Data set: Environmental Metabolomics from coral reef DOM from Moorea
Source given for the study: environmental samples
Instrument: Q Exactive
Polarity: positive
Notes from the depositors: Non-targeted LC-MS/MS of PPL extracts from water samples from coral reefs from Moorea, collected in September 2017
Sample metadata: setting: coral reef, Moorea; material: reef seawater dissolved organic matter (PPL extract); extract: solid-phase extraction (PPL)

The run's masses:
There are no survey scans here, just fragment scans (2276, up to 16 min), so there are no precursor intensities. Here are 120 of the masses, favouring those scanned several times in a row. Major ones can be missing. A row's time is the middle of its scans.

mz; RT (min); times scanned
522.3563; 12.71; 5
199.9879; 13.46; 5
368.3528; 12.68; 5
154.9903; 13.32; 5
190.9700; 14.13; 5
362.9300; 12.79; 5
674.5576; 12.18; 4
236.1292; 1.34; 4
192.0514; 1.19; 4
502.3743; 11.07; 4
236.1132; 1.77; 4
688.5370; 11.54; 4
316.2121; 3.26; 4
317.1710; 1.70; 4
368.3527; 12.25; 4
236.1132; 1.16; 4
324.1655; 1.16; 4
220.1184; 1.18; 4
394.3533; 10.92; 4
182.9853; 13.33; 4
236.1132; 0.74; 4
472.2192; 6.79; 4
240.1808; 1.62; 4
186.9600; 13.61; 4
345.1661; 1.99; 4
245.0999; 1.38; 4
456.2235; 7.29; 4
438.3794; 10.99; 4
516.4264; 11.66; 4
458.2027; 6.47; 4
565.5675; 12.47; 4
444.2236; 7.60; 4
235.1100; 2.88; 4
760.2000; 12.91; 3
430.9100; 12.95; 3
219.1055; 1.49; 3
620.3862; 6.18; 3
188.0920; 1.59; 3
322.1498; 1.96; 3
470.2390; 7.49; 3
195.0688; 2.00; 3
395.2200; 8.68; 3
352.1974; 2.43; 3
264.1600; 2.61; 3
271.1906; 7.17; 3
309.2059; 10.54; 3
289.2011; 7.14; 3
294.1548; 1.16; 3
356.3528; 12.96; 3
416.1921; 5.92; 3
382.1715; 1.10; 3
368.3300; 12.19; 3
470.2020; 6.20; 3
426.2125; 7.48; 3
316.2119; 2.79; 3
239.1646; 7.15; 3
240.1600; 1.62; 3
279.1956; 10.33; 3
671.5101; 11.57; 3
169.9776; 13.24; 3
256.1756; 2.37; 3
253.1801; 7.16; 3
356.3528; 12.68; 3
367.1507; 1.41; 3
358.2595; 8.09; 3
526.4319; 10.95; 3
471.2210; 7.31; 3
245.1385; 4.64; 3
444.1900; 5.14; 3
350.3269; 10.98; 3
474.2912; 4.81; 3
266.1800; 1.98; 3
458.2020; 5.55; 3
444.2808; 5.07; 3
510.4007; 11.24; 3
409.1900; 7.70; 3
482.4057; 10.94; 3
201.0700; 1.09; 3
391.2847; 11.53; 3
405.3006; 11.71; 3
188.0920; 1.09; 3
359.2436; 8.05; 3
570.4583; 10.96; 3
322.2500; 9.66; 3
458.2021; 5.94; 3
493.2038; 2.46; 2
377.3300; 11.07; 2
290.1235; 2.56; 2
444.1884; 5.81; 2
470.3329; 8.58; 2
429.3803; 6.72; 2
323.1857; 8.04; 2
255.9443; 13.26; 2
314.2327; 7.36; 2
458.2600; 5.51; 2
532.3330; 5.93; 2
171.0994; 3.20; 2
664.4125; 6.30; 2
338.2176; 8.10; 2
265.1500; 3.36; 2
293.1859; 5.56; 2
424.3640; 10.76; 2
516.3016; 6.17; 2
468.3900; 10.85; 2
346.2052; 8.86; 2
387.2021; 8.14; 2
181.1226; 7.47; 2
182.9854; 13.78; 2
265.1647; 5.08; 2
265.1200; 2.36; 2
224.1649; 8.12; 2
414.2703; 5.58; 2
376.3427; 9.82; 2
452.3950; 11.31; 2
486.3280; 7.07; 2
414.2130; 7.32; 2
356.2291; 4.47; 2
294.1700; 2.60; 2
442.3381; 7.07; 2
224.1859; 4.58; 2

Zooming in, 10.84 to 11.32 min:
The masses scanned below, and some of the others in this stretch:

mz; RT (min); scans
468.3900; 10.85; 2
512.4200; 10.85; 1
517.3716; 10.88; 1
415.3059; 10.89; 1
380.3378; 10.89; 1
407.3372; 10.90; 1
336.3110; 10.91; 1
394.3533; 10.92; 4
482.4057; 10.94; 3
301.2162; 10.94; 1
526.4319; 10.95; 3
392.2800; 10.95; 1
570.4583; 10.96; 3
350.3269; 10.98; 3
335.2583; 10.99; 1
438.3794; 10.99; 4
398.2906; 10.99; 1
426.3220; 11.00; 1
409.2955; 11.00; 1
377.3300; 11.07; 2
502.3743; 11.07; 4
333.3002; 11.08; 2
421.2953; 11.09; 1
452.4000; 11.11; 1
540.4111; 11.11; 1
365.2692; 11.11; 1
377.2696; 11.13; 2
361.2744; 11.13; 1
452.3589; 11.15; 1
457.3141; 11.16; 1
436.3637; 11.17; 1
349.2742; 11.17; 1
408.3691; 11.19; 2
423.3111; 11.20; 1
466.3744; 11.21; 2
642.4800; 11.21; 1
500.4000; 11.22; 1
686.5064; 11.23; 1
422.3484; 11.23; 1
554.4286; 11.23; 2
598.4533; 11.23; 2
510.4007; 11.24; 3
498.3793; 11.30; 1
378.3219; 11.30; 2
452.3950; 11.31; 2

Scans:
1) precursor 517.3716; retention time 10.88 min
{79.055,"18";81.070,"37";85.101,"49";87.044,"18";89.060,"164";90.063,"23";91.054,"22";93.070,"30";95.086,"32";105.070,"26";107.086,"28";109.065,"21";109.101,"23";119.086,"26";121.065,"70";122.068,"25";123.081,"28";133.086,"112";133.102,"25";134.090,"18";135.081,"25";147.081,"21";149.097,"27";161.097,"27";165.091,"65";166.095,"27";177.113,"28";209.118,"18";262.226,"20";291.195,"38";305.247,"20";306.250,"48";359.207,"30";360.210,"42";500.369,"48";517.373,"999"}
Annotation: [M+Na]+ of C26H54O8; a weak lead is Dodecylheptaglycol, CCCCCCCCCCCCOCCOCCOCCOCCOCCOCCOCCO or something close to it. Another ion of the same compound would help confirm this.
Peaks:
517.373 C26H54NaO8+ (precursor)
209.118 C12H17O3+
177.113 C8H17O4+
165.091 C10H13O2+
161.097 C11H13O+
149.097 C10H13O+
147.081 C10H11O+
135.081 C9H11O+
133.102 C10H13+
133.086 C6H13O3+
123.081 C8H11O+
121.065 C8H9O+
119.086 C9H11+
109.101 C8H13+
109.065 C7H9O+
107.086 C8H11+
105.070 C8H9+
95.086 C7H11+
93.070 C7H9+
91.054 C7H7+
89.060 C4H9O2+
87.044 C4H7O2+
85.101 C6H13+
81.070 C6H9+
79.055 C6H7+

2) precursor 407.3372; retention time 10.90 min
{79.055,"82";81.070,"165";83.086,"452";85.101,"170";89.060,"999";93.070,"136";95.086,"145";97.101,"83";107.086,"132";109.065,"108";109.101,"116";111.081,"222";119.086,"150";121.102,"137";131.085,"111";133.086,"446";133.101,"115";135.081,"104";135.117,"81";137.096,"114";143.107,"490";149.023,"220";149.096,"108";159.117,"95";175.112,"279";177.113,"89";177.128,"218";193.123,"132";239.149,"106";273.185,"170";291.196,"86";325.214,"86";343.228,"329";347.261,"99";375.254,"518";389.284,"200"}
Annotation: C22H47O6+; most likely C22H46O6 as [M+H]+. No structure assigned. Class: Organooxygen compounds.
Peaks:
239.149 C10H23O6+
193.123 C12H17O2+
177.128 C12H17O+
175.112 C12H15O+
159.117 C12H15+
149.096 C10H13O+
143.107 C8H15O2+
137.096 C9H13O+
135.117 C10H15+
135.081 C9H11O+
133.101 C10H13+
131.085 C10H11+
121.102 C9H13+
119.086 C9H11+
111.081 C7H11O+
109.101 C8H13+
109.065 C7H9O+
107.086 C8H11+
97.101 C7H13+
95.086 C7H11+
93.070 C7H9+
85.101 C6H13+
83.086 C6H11+
81.070 C6H9+
79.055 C6H7+

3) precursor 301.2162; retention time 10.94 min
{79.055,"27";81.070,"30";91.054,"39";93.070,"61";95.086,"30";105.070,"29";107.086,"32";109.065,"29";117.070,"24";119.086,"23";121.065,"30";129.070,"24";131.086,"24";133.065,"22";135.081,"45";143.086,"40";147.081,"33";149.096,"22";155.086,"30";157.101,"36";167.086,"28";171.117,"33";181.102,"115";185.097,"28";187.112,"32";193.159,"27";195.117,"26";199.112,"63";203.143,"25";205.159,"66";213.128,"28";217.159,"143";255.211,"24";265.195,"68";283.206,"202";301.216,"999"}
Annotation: The ion is C20H29O2+.
Peaks:
301.216 C20H29O2+ (precursor)
283.206 C20H27O+ (H2O lost)
265.195 C20H25+ (2 H2O lost)
255.211 C19H27+ (CH2O2 lost)
217.159 C15H21O+ (C5H8O lost)
213.128 C15H17O+ (C5H12O lost)
205.159 C14H21O+ (C6H8O lost)
203.143 C14H19O+ (C6H10O lost)
199.112 C14H15O+
193.159 C13H21O+
187.112 C13H15O+
185.097 C13H13O+
171.117 C13H15+
157.101 C12H13+
155.086 C12H11+
149.096 C10H13O+
147.081 C10H11O+
143.086 C11H11+
135.081 C9H11O+
133.065 C9H9O+
131.086 C10H11+
129.070 C10H9+
121.065 C8H9O+
119.086 C9H11+
117.070 C9H9+
109.065 C7H9O+
107.086 C8H11+
105.070 C8H9+
95.086 C7H11+
93.070 C7H9+
91.054 C7H7+
81.070 C6H9+
79.055 C6H7+

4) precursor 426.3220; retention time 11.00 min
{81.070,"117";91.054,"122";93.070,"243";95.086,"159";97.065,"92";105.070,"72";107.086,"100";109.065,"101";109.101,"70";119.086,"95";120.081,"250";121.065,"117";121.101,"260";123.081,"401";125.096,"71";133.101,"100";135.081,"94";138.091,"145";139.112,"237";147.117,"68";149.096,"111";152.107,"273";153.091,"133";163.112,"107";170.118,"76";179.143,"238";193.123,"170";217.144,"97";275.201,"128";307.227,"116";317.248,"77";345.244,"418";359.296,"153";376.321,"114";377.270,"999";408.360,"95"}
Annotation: The ion is C24H44NO5+.
Peaks:
377.270 C23H37O4+
345.244 C22H33O3+
317.248 C21H33O2+
307.227 C19H31O3+
217.144 C11H21O4+
193.123 C12H17O2+
179.143 C12H19O+
170.118 C9H16NO2+
163.112 C11H15O+
153.091 C9H13O2+
152.107 C9H14NO+
149.096 C10H13O+
147.117 C11H15+
139.112 C9H15O+
135.081 C9H11O+
133.101 C10H13+
125.096 C8H13O+
123.081 C8H11O+
121.101 C9H13+
121.065 C8H9O+
119.086 C9H11+
109.101 C8H13+
109.065 C7H9O+
107.086 C8H11+
105.070 C8H9+
97.065 C6H9O+
95.086 C7H11+
93.070 C7H9+
91.054 C7H7+
81.070 C6H9+

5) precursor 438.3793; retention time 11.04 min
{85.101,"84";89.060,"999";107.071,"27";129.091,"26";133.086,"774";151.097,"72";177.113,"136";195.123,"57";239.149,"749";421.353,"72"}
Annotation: C23H52NO6+; most likely C23H48O6 as [M+NH4]+. No structure assigned.
Peaks:
421.353 C23H49O6+ (NH3 lost)
239.149 C10H23O6+
195.123 C8H19O5+
151.097 C6H15O4+
85.101 C6H13+

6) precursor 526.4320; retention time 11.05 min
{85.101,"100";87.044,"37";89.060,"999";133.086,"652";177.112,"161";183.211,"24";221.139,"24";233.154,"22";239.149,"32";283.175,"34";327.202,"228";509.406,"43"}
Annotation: C27H60NO8+; most likely C27H56O8 as [M+NH4]+. No structure assigned.
Peaks:
509.406 C27H57O8+ (NH3 lost)
327.202 C14H31O8+
85.101 C6H13+
Ranked candidates for C27H56O8 [M+NH4]+:
CCCCCCCCCCCCCOCCOCCOCCOCCOCCOCCOCCO, p=0.19
CCCCCCCCCCCC(C)OCCOCCOCCOCCOCCOCCOCCO (in silico), p=0.10
none of these, p=0.71

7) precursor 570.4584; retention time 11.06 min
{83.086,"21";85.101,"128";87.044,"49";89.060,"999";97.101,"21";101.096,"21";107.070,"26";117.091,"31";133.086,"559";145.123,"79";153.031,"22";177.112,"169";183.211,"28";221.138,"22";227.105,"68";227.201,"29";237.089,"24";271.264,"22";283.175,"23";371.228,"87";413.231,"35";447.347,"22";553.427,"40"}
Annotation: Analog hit: Polidocanol | CCCCCCCCCCCCOCCOCCOCCOCCOCCOCCOCCOCCOCCO | [M+NH4]+ | delta -30.0106 | -CH2O. Likely C29H60O9, observed as [M+NH4]+. The scaffold is a hypothesis.
Peaks:
371.228 C16H35O9+
283.175 C12H27O7+
271.264 C17H35O2+
221.138 C10H21O5+
183.211 C13H27+
177.112 C8H17O4+
133.086 C6H13O3+
117.091 C6H13O2+
107.070 C4H11O3+
97.101 C7H13+
89.060 C4H9O2+
87.044 C4H7O2+
85.101 C6H13+
83.086 C6H11+

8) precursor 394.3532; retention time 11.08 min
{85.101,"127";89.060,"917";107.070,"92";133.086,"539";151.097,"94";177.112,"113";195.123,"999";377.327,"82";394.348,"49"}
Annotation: C21H48NO5+; most likely C21H44O5 as [M+NH4]+. No structure assigned.
Peaks:
377.327 C21H45O5+ (NH3 lost)
195.123 C8H19O5+
151.097 C6H15O4+
107.070 C4H11O3+
85.101 C6H13+
Ranked candidates for C21H44O5 [M+NH4]+:
2-[2-[2-(2-tridecoxyethoxy)ethoxy]ethoxy]ethanol, CCCCCCCCCCCCCOCCOCCOCCOCCO, p=0.13
2-[2-[2-(2-tridecan-7-yloxyethoxy)ethoxy]ethoxy]ethanol, CCCCCCC(CCCCCC)OCCOCCOCCOCCO, p=0.06
CCCCCCCCCCCC(C)OCCOCCOCCOCCO (in silico), p=0.04
none of these, p=0.77

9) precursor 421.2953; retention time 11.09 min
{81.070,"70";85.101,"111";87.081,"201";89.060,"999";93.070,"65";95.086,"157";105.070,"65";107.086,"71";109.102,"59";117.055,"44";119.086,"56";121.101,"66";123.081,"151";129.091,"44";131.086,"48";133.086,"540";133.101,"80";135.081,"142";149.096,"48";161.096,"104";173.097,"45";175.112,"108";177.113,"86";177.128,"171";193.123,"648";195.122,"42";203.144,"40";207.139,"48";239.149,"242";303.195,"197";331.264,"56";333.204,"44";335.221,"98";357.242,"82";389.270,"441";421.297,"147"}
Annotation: Best ion formula, uncertain: C25H41O5+.
Peaks:
421.297 C25H41O5+ (precursor)
389.270 C24H37O4+ (CH4O lost)
357.242 C23H33O3+
335.221 C20H31O4+ (C5H10O lost)
331.264 C22H35O2+ (C3H6O3 lost)
303.195 C19H27O3+
207.139 C13H19O2+
195.122 C8H19O5+
193.123 C12H17O2+
177.128 C12H17O+
175.112 C12H15O+
173.097 C12H13O+
161.096 C11H13O+
149.096 C10H13O+
135.081 C9H11O+
133.101 C10H13+
131.086 C10H11+
129.091 C7H13O2+
123.081 C8H11O+
121.101 C9H13+
119.086 C9H11+
117.055 C5H9O3+
109.102 C8H13+
107.086 C8H11+
105.070 C8H9+
95.086 C7H11+
93.070 C7H9+
87.081 C5H11O+
85.101 C6H13+
81.070 C6H9+

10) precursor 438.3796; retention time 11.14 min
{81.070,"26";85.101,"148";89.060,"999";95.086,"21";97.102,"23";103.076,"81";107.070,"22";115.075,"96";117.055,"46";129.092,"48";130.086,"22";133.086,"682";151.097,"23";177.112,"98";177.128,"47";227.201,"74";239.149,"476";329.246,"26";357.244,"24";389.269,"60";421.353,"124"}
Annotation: C23H52NO6+; most likely C23H48O6 as [M+NH4]+. No structure assigned. Class: Organooxygen compounds.
Peaks:
421.353 C23H49O6+ (NH3 lost)
239.149 C10H23O6+
227.201 C14H27O2+
177.128 C12H17O+
129.092 C7H13O2+
117.055 C5H9O3+
115.075 C6H11O2+
103.076 C5H11O2+
85.101 C6H13+

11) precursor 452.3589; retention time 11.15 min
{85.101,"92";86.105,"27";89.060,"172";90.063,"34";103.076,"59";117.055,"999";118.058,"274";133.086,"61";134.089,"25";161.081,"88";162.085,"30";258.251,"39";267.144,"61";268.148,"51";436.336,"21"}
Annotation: [M+NH4]+ of C23H46O7; a weak lead is CCCCCCCCCCCCOCCOCCOCCOCCOCC(=O)OC or something close to it.
Peaks:
267.144 C11H23O7+
161.081 C7H13O4+
133.086 C6H13O3+
117.055 C5H9O3+
103.076 C5H11O2+
89.060 C4H9O2+
85.101 C6H13+

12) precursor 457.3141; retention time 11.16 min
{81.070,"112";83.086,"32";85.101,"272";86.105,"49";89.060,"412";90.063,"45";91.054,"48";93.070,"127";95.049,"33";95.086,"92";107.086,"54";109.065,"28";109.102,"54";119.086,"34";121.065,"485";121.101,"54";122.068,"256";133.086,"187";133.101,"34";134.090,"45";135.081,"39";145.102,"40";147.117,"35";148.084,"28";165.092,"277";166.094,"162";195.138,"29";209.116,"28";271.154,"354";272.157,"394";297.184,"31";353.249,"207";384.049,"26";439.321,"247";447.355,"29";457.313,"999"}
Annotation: Appears at about the same time as scan 11, and together they fit one molecule, C23H46O7, as [M+NH4]+ there and [M+Na]+ here. The ion is then C23H46NaO7+.
Peaks:
457.313 C23H46NaO7+ (precursor)
195.138 C12H19O2+
165.092 C10H13O2+
147.117 C11H15+
145.102 C11H13+
135.081 C9H11O+
133.101 C10H13+
133.086 C6H13O3+
121.101 C9H13+
121.065 C8H9O+
119.086 C9H11+
109.102 C8H13+
109.065 C7H9O+
107.086 C8H11+
95.086 C7H11+
95.049 C6H7O+
93.070 C7H9+
91.054 C7H7+
89.060 C4H9O2+
85.101 C6H13+
83.086 C6H11+
81.070 C6H9+

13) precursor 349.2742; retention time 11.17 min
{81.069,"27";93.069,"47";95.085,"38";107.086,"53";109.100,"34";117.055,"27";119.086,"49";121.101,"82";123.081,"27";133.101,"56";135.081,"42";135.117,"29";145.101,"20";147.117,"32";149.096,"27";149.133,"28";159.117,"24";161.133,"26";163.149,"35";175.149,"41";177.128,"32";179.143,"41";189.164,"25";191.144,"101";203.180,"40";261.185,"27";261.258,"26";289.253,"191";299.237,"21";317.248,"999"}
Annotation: The ion is C22H37O3+.
Peaks:
317.248 C21H33O2+ (CH4O lost)
289.253 C20H33O+ (C2H4O2 lost)
203.180 C15H23+
191.144 C13H19O+
179.143 C12H19O+
175.149 C13H19+
135.081 C9H11O+
133.101 C10H13+
121.101 C9H13+
119.086 C9H11+
107.086 C8H11+

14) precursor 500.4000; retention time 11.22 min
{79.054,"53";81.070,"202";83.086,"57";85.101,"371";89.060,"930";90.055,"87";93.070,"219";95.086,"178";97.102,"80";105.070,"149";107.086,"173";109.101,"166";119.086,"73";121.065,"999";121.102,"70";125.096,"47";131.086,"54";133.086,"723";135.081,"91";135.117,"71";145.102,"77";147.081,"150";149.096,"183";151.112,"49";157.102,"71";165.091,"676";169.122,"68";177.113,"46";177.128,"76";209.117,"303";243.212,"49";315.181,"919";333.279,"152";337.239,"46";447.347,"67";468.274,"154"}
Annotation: Low-mass fragments fit 165.091 C10H13O2+, 149.096 C10H13O+, 145.102 C11H13+, 135.117 C10H15+, 135.081 C9H11O+, 133.086 C6H13O3+, 131.086 C10H11+, 121.102 C9H13+, 121.065 C8H9O+, 119.086 C9H11+, 109.101 C8H13+, 107.086 C8H11+, 105.070 C8H9+, 97.102 C7H13+, 95.086 C7H11+, 93.070 C7H9+, 90.055 C3H8NO2+, 89.060 C4H9O2+, 85.101 C6H13+, 83.086 C6H11+, 81.070 C6H9+, 79.054 C6H7+. Often a marker: 133.086 (polyethylene glycol unit), 89.060 (polyethylene glycol unit); isomers are possible.

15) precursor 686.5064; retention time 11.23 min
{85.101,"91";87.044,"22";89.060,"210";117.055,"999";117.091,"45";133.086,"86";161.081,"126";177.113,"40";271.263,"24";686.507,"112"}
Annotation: [M+NH4]+ of C34H68O12; a weak lead is CCCCCCCCCCCCCOCCOCCOCCOCCOCCOCCOCCOCCOCCOCC(=O)OC or something close to it.
Peaks:
686.507 C34H72NO12+ (precursor)
177.113 C8H17O4+
161.081 C7H13O4+
133.086 C6H13O3+
117.091 C6H13O2+
117.055 C5H9O3+
89.060 C4H9O2+
85.101 C6H13+

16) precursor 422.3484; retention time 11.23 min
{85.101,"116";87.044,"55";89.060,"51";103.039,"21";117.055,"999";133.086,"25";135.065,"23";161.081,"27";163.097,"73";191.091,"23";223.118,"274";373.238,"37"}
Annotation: [M+NH4]+ of C22H44O6; a weak lead is methyl 2-[2-[2-(2-tridecoxyethoxy)ethoxy]ethoxy]acetate, CCCCCCCCCCCCCOCCOCCOCCOCC(=O)OC or something close to it. Class: Carboxylic acids and derivatives.
Peaks:
223.118 C9H19O6+
163.097 C7H15O4+
117.055 C5H9O3+
87.044 C4H7O2+
85.101 C6H13+

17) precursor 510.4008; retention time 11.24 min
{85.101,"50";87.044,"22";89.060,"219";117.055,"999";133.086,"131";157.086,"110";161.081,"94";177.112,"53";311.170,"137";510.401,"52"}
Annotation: [M+NH4]+ of C26H52O8; a weak lead is CCCCCCCCCCCCCOCCOCCOCCOCCOCCOCC(=O)OC or something close to it.
Peaks:
510.401 C26H56NO8+ (precursor)
311.170 C13H27O8+
177.112 C8H17O4+
161.081 C7H13O4+
157.086 C8H13O3+
133.086 C6H13O3+
117.055 C5H9O3+
89.060 C4H9O2+
85.101 C6H13+

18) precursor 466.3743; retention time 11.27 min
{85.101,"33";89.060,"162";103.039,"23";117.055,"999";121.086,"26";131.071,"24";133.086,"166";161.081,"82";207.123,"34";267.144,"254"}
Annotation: [M+NH4]+ of C24H48O7; a weak lead is CCCCCCCCCCCCCOCCOCCOCCOCCOCC(=O)OC or something close to it.
Peaks:
267.144 C11H23O7+
161.081 C7H13O4+
117.055 C5H9O3+

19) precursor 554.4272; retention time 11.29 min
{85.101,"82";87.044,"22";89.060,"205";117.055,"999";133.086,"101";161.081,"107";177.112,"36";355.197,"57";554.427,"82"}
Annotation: [M+NH4]+ of C28H56O9; a weak lead is CCCCCCCCCCCCCOCCOCCOCCOCCOCCOCCOCC(=O)OC or something close to it.
Peaks:
554.427 C28H60NO9+ (precursor)
355.197 C15H31O9+
161.081 C7H13O4+
133.086 C6H13O3+
117.055 C5H9O3+
89.060 C4H9O2+
85.101 C6H13+

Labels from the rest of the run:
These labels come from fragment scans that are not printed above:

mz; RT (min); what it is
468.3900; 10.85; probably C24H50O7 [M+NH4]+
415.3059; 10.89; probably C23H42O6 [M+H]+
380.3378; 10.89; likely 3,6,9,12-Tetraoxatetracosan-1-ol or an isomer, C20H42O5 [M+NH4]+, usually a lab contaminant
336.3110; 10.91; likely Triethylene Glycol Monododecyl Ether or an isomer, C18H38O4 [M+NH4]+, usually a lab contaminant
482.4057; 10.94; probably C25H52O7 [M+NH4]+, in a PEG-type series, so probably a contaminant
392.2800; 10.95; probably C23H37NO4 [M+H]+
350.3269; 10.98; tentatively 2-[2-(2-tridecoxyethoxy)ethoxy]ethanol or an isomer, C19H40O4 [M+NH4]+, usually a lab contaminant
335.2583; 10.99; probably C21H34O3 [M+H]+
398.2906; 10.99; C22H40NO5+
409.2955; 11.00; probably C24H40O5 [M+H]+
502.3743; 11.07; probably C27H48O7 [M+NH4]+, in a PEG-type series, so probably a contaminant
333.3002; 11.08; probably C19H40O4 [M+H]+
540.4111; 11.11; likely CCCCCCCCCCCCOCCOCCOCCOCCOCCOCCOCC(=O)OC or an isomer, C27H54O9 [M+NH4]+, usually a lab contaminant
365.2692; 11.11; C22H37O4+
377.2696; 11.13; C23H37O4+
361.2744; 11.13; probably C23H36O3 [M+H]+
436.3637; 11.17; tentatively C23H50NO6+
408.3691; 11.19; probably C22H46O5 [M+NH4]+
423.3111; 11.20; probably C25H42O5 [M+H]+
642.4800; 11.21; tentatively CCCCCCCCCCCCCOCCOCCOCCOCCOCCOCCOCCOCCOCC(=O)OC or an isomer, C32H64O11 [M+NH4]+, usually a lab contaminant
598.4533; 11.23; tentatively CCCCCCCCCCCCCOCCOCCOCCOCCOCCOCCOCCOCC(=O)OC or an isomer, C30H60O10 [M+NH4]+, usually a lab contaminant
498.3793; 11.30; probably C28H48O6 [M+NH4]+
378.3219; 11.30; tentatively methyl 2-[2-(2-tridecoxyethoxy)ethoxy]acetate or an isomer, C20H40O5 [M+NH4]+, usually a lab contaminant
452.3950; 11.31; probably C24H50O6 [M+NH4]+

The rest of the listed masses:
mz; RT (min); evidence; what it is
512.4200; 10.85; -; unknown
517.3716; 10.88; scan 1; tentatively Dodecylheptaglycol or an isomer, C26H54O8 [M+Na]+, usually a lab contaminant
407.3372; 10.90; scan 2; probably C22H46O6 [M+H]+
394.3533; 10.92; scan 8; probably C21H44O5 [M+NH4]+, in a PEG-type series, so probably a contaminant
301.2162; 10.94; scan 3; C20H29O2+
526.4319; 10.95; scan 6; probably C27H56O8 [M+NH4]+, in a PEG-type series, so probably a contaminant
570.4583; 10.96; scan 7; probably C29H60O9 [M+NH4]+, in a PEG-type series, so probably a contaminant
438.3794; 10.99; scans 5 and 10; probably C23H48O6 [M+NH4]+, in a PEG-type series, so probably a contaminant
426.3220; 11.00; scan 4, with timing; probably [M+NH4]+ of the molecule that gives 409.2955 (C24H40O5)
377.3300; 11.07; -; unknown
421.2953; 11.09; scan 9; tentatively C25H41O5+
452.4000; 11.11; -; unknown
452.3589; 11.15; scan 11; tentatively CCCCCCCCCCCCOCCOCCOCCOCCOCC(=O)OC or an isomer, C23H46O7 [M+NH4]+, usually a lab contaminant
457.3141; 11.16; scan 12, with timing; probably [M+Na]+ of the molecule that gives 452.3589 (tentatively CCCCCCCCCCCCOCCOCCOCCOCCOCC(=O)OC or an isomer), usually a lab contaminant
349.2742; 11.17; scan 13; C22H37O3+
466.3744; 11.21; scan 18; tentatively CCCCCCCCCCCCCOCCOCCOCCOCCOCC(=O)OC or an isomer, C24H48O7 [M+NH4]+, usually a lab contaminant
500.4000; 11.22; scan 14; unknown
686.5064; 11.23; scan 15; tentatively CCCCCCCCCCCCCOCCOCCOCCOCCOCCOCCOCCOCCOCCOCC(=O)OC or an isomer, C34H68O12 [M+NH4]+, usually a lab contaminant
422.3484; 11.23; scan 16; tentatively methyl 2-[2-[2-(2-tridecoxyethoxy)ethoxy]ethoxy]acetate or an isomer, C22H44O6 [M+NH4]+, usually a lab contaminant
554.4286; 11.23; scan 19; tentatively CCCCCCCCCCCCCOCCOCCOCCOCCOCCOCCOCC(=O)OC or an isomer, C28H56O9 [M+NH4]+, usually a lab contaminant
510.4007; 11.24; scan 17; tentatively CCCCCCCCCCCCCOCCOCCOCCOCCOCCOCC(=O)OC or an isomer, C26H52O8 [M+NH4]+, usually a lab contaminant

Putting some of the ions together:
- At 11.00 min, 2 masses probably come from one molecule, C24H40O5: 409.2955 [M+H]+ and 426.3220 [M+NH4]+.
- At 11.15 min, 2 masses probably come from one molecule, tentatively CCCCCCCCCCCCOCCOCCOCCOCCOCC(=O)OC or an isomer (C23H46O7), usually a lab contaminant: 452.3589 [M+NH4]+ and 457.3141 [M+Na]+.